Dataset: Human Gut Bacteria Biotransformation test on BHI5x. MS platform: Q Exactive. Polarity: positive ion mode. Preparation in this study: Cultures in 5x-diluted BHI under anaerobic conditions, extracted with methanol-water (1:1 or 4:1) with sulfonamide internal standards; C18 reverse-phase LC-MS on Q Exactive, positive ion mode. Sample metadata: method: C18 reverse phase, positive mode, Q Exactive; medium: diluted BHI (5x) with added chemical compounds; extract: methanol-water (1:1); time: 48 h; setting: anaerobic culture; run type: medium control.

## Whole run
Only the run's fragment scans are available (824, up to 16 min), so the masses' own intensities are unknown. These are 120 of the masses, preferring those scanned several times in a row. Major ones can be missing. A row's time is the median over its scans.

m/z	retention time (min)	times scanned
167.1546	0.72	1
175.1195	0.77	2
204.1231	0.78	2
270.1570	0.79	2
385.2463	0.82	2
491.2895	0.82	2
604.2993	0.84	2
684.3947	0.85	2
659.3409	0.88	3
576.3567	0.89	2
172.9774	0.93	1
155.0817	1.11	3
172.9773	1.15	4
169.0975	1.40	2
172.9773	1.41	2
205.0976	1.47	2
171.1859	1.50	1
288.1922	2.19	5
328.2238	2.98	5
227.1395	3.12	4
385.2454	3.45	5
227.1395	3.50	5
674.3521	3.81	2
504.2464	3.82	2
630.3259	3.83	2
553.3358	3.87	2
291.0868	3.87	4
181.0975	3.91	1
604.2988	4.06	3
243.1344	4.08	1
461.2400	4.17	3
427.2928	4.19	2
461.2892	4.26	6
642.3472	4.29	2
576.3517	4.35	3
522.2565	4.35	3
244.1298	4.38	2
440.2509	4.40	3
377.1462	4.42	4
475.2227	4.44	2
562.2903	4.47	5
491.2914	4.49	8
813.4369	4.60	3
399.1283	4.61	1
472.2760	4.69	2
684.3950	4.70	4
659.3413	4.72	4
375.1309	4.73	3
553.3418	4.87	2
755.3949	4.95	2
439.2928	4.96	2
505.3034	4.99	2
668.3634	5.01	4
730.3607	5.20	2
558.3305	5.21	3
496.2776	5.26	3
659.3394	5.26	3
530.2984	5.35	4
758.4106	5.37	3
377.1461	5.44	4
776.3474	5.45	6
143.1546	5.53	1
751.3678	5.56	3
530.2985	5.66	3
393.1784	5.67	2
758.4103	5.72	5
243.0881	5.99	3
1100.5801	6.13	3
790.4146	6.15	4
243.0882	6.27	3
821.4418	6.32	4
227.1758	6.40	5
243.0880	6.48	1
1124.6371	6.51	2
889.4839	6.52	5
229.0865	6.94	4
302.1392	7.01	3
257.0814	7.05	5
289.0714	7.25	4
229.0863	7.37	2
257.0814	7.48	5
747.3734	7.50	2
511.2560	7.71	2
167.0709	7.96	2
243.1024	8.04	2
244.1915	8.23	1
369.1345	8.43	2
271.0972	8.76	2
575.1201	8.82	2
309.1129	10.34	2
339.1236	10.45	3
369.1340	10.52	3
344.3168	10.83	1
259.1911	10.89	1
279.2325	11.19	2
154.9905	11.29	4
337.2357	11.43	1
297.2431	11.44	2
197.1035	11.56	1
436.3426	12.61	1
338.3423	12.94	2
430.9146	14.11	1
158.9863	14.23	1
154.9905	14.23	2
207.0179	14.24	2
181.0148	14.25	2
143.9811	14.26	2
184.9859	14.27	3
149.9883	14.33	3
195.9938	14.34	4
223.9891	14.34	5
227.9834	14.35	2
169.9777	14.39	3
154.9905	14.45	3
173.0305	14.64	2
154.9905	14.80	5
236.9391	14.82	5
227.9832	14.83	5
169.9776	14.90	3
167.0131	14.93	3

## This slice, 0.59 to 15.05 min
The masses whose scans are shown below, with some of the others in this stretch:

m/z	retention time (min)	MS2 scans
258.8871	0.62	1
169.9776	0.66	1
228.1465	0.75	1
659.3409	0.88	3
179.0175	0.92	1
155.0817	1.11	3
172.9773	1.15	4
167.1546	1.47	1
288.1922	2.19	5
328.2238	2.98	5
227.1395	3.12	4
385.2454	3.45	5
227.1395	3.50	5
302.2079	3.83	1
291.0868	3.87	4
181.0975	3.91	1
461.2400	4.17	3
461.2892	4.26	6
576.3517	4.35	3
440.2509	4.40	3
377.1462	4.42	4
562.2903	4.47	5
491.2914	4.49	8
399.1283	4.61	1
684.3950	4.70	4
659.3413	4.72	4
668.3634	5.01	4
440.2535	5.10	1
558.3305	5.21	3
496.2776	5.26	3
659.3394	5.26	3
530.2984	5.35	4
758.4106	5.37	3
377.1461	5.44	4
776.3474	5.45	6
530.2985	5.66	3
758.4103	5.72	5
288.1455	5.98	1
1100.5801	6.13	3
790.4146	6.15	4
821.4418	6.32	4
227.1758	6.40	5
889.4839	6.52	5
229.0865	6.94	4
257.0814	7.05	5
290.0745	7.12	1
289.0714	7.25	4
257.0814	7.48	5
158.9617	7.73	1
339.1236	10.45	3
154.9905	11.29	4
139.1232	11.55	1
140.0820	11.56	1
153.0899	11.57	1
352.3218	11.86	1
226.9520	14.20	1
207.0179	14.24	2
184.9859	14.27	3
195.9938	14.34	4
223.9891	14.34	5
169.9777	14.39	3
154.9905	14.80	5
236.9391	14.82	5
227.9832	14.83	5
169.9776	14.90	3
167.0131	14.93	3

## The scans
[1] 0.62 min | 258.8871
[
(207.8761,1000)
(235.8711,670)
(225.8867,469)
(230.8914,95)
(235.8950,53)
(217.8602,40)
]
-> Reads as iron adduct ion (Fe2C4H5NO5+). Estimated probability 0.76.

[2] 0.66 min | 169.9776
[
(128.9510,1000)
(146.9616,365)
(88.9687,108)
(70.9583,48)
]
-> Reads as inorganic or metal-containing ion. Estimated probability 0.80.

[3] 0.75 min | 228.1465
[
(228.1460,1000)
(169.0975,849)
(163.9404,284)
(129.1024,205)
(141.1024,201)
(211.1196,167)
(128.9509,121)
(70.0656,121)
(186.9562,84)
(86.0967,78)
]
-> Likely formula C9H17N5O2 ([M+H]+, ion C9H18N5O2+). Estimated probability 0.89. Class: Carboxylic acids and derivatives.
Fragment ions:
  70.0656 = C4H8N+
  86.0967 = C5H12N+
  129.1024 = C6H13N2O+ loss of C3H5N3O
  141.1024 = C7H13N2O+ loss of C2H5N3O
  169.0975 = C8H13N2O2+ loss of CH5N3
  211.1196 = C9H15N4O2+ loss of NH3
  228.1460 = C9H18N5O2+ (precursor)
Candidates for C9H17N5O2 [M+H]+, with the chance of each:
  CC1NC(=O)C(CCCNC(=N)N)NC1=O (in silico): 13%
  other: 87%

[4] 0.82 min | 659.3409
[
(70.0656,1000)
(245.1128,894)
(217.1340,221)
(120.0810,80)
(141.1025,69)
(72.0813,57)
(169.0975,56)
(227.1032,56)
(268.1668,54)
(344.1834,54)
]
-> Tentatively CC(NC(=O)C(N)C(C)C)C(=O)N1CCCC1C(=O)NC(Cc1ccccc1)C(=O)N1CCCC1C(=O)NC(CCC(=O)O)C(=O)O or a related isomer (C32H46N6O9, [M+H]+). Estimated probability 0.53. Class: Carboxylic acids and derivatives.
Fragment ions:
  70.0656 = C4H8N+
  72.0813 = C4H10N+
  120.0810 = C8H10N+
  141.1025 = C7H13N2O+
  169.0975 = C8H13N2O2+
  217.1340 = C13H17N2O+
  227.1032 = C10H15N2O4+
  268.1668 = C13H22N3O3+
Candidates for C32H46N6O9 [M+H]+, with the chance of each:
  CC(NC(=O)C(N)C(C)C)C(=O)N1CCCC1C(=O)NC(Cc1ccccc1)C(=O)N1CCCC1C(=O)NC(CCC(=O)O)C(=O)O: 43%
  other: 57%

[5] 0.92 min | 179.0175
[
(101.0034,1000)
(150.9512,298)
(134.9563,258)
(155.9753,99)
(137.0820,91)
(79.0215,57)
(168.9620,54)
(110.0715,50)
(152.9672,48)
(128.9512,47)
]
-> Best ion formula, uncertain: C4H12NaO2S2+. Estimated probability 0.86.
Fragment ions:
  79.0215 = C2H7OS+ loss of C2H5NaOS
  101.0034 = C2H6NaOS+ loss of C2H6OS

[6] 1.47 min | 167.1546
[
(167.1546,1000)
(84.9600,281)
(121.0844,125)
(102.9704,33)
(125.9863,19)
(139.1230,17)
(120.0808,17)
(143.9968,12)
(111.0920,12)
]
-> Best ion formula, uncertain: C10H19N2+. The call may need more than this one scan.

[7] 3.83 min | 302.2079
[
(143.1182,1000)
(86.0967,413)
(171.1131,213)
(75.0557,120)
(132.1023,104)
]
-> Likely formula C14H27N3O4 ([M+H]+, ion C14H28N3O4+). Estimated probability 0.99.
Fragment ions:
  75.0557 = C2H7N2O+
  86.0967 = C5H12N+
  132.1023 = C6H14NO2+
  143.1182 = C7H15N2O+
  171.1131 = C8H15N2O2+
Candidates for C14H27N3O4 [M+H]+, with the chance of each:
  Gly-Ile-Ile, CCC(C)C(NC(=O)C(NC(=O)CN)C(C)CC)C(=O)O: 17%
  Gly-Leu-Ile, CCC(C)C(NC(=O)C(CC(C)C)NC(=O)CN)C(=O)O: 5%
  Gly-Ile-Leu, CCC(C)C(NC(=O)CN)C(=O)NC(CC(C)C)C(=O)O: 4%
  other: 74%

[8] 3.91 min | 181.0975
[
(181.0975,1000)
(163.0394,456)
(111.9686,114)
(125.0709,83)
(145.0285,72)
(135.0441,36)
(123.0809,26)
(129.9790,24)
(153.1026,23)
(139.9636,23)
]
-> Ion formula C9H13N2O2+; adduct and structure open. Possibly formed in the source.

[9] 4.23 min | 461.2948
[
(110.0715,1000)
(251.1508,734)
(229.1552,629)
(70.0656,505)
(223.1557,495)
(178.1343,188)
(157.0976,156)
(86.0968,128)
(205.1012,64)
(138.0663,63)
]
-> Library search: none. No formula scored well.

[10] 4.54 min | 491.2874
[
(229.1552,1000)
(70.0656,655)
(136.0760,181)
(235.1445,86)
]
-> Best ion formula, uncertain: C25H39N4O6+. Estimated probability 0.89.
Fragment ions:
  70.0656 = C4H8N+
  136.0760 = C8H10NO+
  229.1552 = C11H21N2O3+
  235.1445 = C13H19N2O2+

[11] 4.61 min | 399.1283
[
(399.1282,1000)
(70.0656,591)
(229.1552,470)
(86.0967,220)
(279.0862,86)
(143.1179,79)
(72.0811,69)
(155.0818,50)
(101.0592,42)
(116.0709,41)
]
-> [M+Na]+ of C17H20N4O6, probably Riboflavin, Cc1cc2nc3c(=O)[nH]c(=O)nc-3n(CC(O)C(O)C(O)CO)c2cc1C. Estimated probability 0.88. Class: Pteridines and derivatives.
Fragment ions:
  70.0656 = C4H8N+
  72.0811 = C4H10N+
  86.0967 = C5H12N+
  101.0592 = C5H9O2+
  116.0709 = C5H10NO2+
  143.1179 = C7H15N2O+
  155.0818 = C7H11N2O2+
  399.1282 = C17H20N4NaO6+ (precursor)
Candidates for C17H20N4O6 [M+Na]+, with the chance of each:
  Riboflavin, Cc1cc2nc3c(=O)[nH]c(=O)nc-3n(CC(O)C(O)C(O)CO)c2cc1C: 88%
  other: 12%

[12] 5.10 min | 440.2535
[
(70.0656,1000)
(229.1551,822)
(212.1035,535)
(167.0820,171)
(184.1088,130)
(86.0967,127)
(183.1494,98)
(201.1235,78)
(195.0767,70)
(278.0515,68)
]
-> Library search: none. No formula scored well.

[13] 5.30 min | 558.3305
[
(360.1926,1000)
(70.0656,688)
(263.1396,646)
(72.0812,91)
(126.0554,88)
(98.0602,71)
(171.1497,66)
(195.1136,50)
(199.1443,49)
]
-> [M+H]+ of C29H43N5O6; probably CC(C)C(N)C(=O)NC(C(=O)N1CCCC1C(=O)N1CCCC1C(=O)NC(Cc1ccccc1)C(=O)O)C(C)C or a near isomer. Estimated probability 0.77. Class: Polypeptides.
Fragment ions:
  70.0656 = C4H8N+
  72.0812 = C4H10N+
  98.0602 = C5H8NO+
  126.0554 = C6H8NO2+
  171.1497 = C9H19N2O+
  195.1136 = C10H15N2O2+
  199.1443 = C10H19N2O2+
  263.1396 = C14H19N2O3+
  360.1926 = C19H26N3O4+

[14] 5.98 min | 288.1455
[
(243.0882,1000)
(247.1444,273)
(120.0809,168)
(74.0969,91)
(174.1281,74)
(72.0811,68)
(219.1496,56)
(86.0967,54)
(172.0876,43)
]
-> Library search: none. No formula scored well. Losses from the precursor: C2H7N to 243.0882.

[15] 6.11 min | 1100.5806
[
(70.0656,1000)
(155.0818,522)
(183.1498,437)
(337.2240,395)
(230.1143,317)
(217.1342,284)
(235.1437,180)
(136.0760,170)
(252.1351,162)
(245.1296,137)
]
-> Tentatively CCC(C)C(NC(=O)C1CCCN1C(=O)CNC(=O)C1CCCN1C(=O)C(Cc1ccccc1)NC(=O)C1CCCN1C(=O)C(Cc1ccc(O)cc1)NC(=O)C(N)C(C)C)C(=O)N1CCCC1C(=O)NC(CC(N)=O)C(=O)O or a related isomer (C55H77N11O13, [M+H]+). Estimated probability 0.56. Class: Carboxylic acids and derivatives.
Fragment ions:
  70.0656 = C4H8N+
  136.0760 = C8H10NO+
  155.0818 = C7H11N2O2+
  183.1498 = C10H19N2O+
  217.1342 = C13H17N2O+
  230.1143 = C9H16N3O4+
  235.1437 = C13H19N2O2+
  245.1296 = C14H17N2O2+
  252.1351 = C12H18N3O3+
  337.2240 = C17H29N4O3+

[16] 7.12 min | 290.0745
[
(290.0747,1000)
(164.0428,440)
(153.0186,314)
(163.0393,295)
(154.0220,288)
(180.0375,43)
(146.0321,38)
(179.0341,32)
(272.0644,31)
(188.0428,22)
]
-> Ion formula C15H13O6+; adduct and structure open. What was isolated is the M+1 isotope of that ion.

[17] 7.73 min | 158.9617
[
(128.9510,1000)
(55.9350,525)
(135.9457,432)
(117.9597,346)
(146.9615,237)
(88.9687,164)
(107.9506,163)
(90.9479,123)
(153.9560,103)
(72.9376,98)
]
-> Reads as salt cluster ion. Estimated probability 0.80.

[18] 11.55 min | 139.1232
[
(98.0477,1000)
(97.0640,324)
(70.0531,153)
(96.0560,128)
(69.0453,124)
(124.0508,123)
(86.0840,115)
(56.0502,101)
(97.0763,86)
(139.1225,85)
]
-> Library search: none. No formula scored well.

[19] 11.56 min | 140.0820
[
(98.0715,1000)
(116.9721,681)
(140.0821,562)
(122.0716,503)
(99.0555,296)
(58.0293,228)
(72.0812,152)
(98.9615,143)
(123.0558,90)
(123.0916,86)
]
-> Likely formula C6H9N3O ([M+H]+, ion C6H10N3O+). Estimated probability 0.84.
Fragment ions:
  58.0293 = C2H4NO+ loss of C4H6N2
  72.0812 = C4H10N+ loss of C2N2O
  98.0715 = C4H8N3+ loss of C2H2O
  99.0555 = C4H7N2O+ loss of C2H3N
  122.0716 = C6H8N3+ loss of H2O
  123.0558 = C6H7N2O+ loss of NH3
  140.0821 = C6H10N3O+ (precursor)

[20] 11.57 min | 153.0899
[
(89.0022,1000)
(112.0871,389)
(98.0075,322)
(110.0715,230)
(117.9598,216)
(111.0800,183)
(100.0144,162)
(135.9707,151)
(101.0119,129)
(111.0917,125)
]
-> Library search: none. No formula scored well. Losses from the precursor: C2H2O to 111.0800.

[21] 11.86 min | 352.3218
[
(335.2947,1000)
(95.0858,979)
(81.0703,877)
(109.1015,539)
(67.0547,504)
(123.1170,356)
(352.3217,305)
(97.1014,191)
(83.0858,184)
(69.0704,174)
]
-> A weak lead: FA 22:3, C22H38O2, [M+NH4]+. Estimated probability 0.50.
Fragment ions:
  67.0547 = C5H7+
  69.0704 = C5H9+
  81.0703 = C6H9+
  83.0858 = C6H11+
  95.0858 = C7H11+
  97.1014 = C7H13+
  109.1015 = C8H13+
  123.1170 = C9H15+
  335.2947 = C22H39O2+ loss of NH3
  352.3217 = C22H42NO2+ (precursor)

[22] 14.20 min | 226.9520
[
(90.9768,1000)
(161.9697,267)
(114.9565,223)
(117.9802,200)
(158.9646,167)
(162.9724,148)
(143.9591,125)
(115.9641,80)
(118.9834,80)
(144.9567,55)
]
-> Reads as salt cluster ion. Estimated probability 0.80.

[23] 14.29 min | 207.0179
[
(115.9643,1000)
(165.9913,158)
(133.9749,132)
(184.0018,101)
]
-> Reads as inorganic or metal-containing ion. Estimated probability 0.80.

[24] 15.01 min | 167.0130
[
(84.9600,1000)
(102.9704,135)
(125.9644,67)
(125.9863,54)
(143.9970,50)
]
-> Reads as inorganic or metal-containing ion. Estimated probability 0.80.

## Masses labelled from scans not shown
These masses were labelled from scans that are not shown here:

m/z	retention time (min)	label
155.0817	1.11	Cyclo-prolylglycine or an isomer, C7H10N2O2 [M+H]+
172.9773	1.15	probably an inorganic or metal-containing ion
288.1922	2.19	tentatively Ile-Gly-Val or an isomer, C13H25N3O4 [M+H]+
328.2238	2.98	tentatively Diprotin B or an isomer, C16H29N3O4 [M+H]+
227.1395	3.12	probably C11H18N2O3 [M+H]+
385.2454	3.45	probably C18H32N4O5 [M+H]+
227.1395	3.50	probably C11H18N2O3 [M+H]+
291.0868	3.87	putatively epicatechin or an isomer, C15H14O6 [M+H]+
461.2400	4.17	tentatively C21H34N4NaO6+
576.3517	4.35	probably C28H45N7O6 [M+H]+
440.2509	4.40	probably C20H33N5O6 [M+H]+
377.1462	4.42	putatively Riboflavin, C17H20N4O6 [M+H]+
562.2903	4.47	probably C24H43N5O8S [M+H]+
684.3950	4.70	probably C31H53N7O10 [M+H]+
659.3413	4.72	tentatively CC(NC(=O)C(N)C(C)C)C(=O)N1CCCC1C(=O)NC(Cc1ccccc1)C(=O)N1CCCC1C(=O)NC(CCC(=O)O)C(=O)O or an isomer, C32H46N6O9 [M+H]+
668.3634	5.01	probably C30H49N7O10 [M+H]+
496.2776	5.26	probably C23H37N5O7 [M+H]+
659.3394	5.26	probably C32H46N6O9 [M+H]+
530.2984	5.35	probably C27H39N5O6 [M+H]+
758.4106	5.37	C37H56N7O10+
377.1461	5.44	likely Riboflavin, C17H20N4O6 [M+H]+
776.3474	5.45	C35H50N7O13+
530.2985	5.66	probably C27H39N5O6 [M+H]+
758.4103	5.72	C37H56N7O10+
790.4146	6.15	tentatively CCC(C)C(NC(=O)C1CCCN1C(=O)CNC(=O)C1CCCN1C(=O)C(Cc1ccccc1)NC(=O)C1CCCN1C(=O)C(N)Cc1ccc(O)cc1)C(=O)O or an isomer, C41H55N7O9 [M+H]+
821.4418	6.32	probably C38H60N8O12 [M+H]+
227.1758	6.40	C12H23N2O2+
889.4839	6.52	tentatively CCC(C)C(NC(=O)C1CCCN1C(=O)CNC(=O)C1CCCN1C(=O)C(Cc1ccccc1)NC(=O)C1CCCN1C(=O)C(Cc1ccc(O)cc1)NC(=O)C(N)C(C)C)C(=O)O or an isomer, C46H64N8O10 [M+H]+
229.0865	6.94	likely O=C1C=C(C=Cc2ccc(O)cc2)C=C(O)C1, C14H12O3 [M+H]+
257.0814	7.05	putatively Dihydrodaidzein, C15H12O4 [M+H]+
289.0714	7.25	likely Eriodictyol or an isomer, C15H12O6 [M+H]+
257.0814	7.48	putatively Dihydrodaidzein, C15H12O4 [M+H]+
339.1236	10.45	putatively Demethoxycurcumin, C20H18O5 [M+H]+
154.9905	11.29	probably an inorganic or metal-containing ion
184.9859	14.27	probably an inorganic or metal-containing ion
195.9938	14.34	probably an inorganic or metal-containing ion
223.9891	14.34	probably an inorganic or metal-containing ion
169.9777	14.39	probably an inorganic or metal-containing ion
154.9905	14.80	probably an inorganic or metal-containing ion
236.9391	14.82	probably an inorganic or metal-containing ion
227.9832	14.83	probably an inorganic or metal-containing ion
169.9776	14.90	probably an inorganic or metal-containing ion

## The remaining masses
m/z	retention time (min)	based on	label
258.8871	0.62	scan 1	probably an iron adduct ion
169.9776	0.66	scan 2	probably an inorganic or metal-containing ion
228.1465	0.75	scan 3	probably C9H17N5O2 [M+H]+
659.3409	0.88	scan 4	tentatively CC(NC(=O)C(N)C(C)C)C(=O)N1CCCC1C(=O)NC(Cc1ccccc1)C(=O)N1CCCC1C(=O)NC(CCC(=O)O)C(=O)O or an isomer, C32H46N6O9 [M+H]+
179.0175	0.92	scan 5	tentatively C4H12NaO2S2+
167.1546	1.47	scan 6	tentatively C10H19N2+
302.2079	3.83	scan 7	probably C14H27N3O4 [M+H]+
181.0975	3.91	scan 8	probably C9H13N2O2+
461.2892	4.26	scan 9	unknown
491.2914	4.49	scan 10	tentatively C25H39N4O6+
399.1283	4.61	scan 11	likely Riboflavin, C17H20N4O6 [M+Na]+
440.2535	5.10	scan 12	unknown
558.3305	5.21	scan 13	likely CC(C)C(N)C(=O)NC(C(=O)N1CCCC1C(=O)N1CCCC1C(=O)NC(Cc1ccccc1)C(=O)O)C(C)C or an isomer, C29H43N5O6 [M+H]+
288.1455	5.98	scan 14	unknown
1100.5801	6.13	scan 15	tentatively CCC(C)C(NC(=O)C1CCCN1C(=O)CNC(=O)C1CCCN1C(=O)C(Cc1ccccc1)NC(=O)C1CCCN1C(=O)C(Cc1ccc(O)cc1)NC(=O)C(N)C(C)C)C(=O)N1CCCC1C(=O)NC(CC(N)=O)C(=O)O or an isomer, C55H77N11O13 [M+H]+
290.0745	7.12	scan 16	perhaps an isotope peak of C15H13O6+
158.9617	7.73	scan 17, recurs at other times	probably a salt cluster ion (perhaps background, or a peak's tail)
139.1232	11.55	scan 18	unknown
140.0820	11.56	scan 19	probably C6H9N3O [M+H]+
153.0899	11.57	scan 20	unknown
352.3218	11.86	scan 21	tentatively FA 22:3, C22H38O2 [M+NH4]+
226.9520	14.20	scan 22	probably a salt cluster ion
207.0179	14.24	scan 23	probably an inorganic or metal-containing ion
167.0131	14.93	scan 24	probably an inorganic or metal-containing ion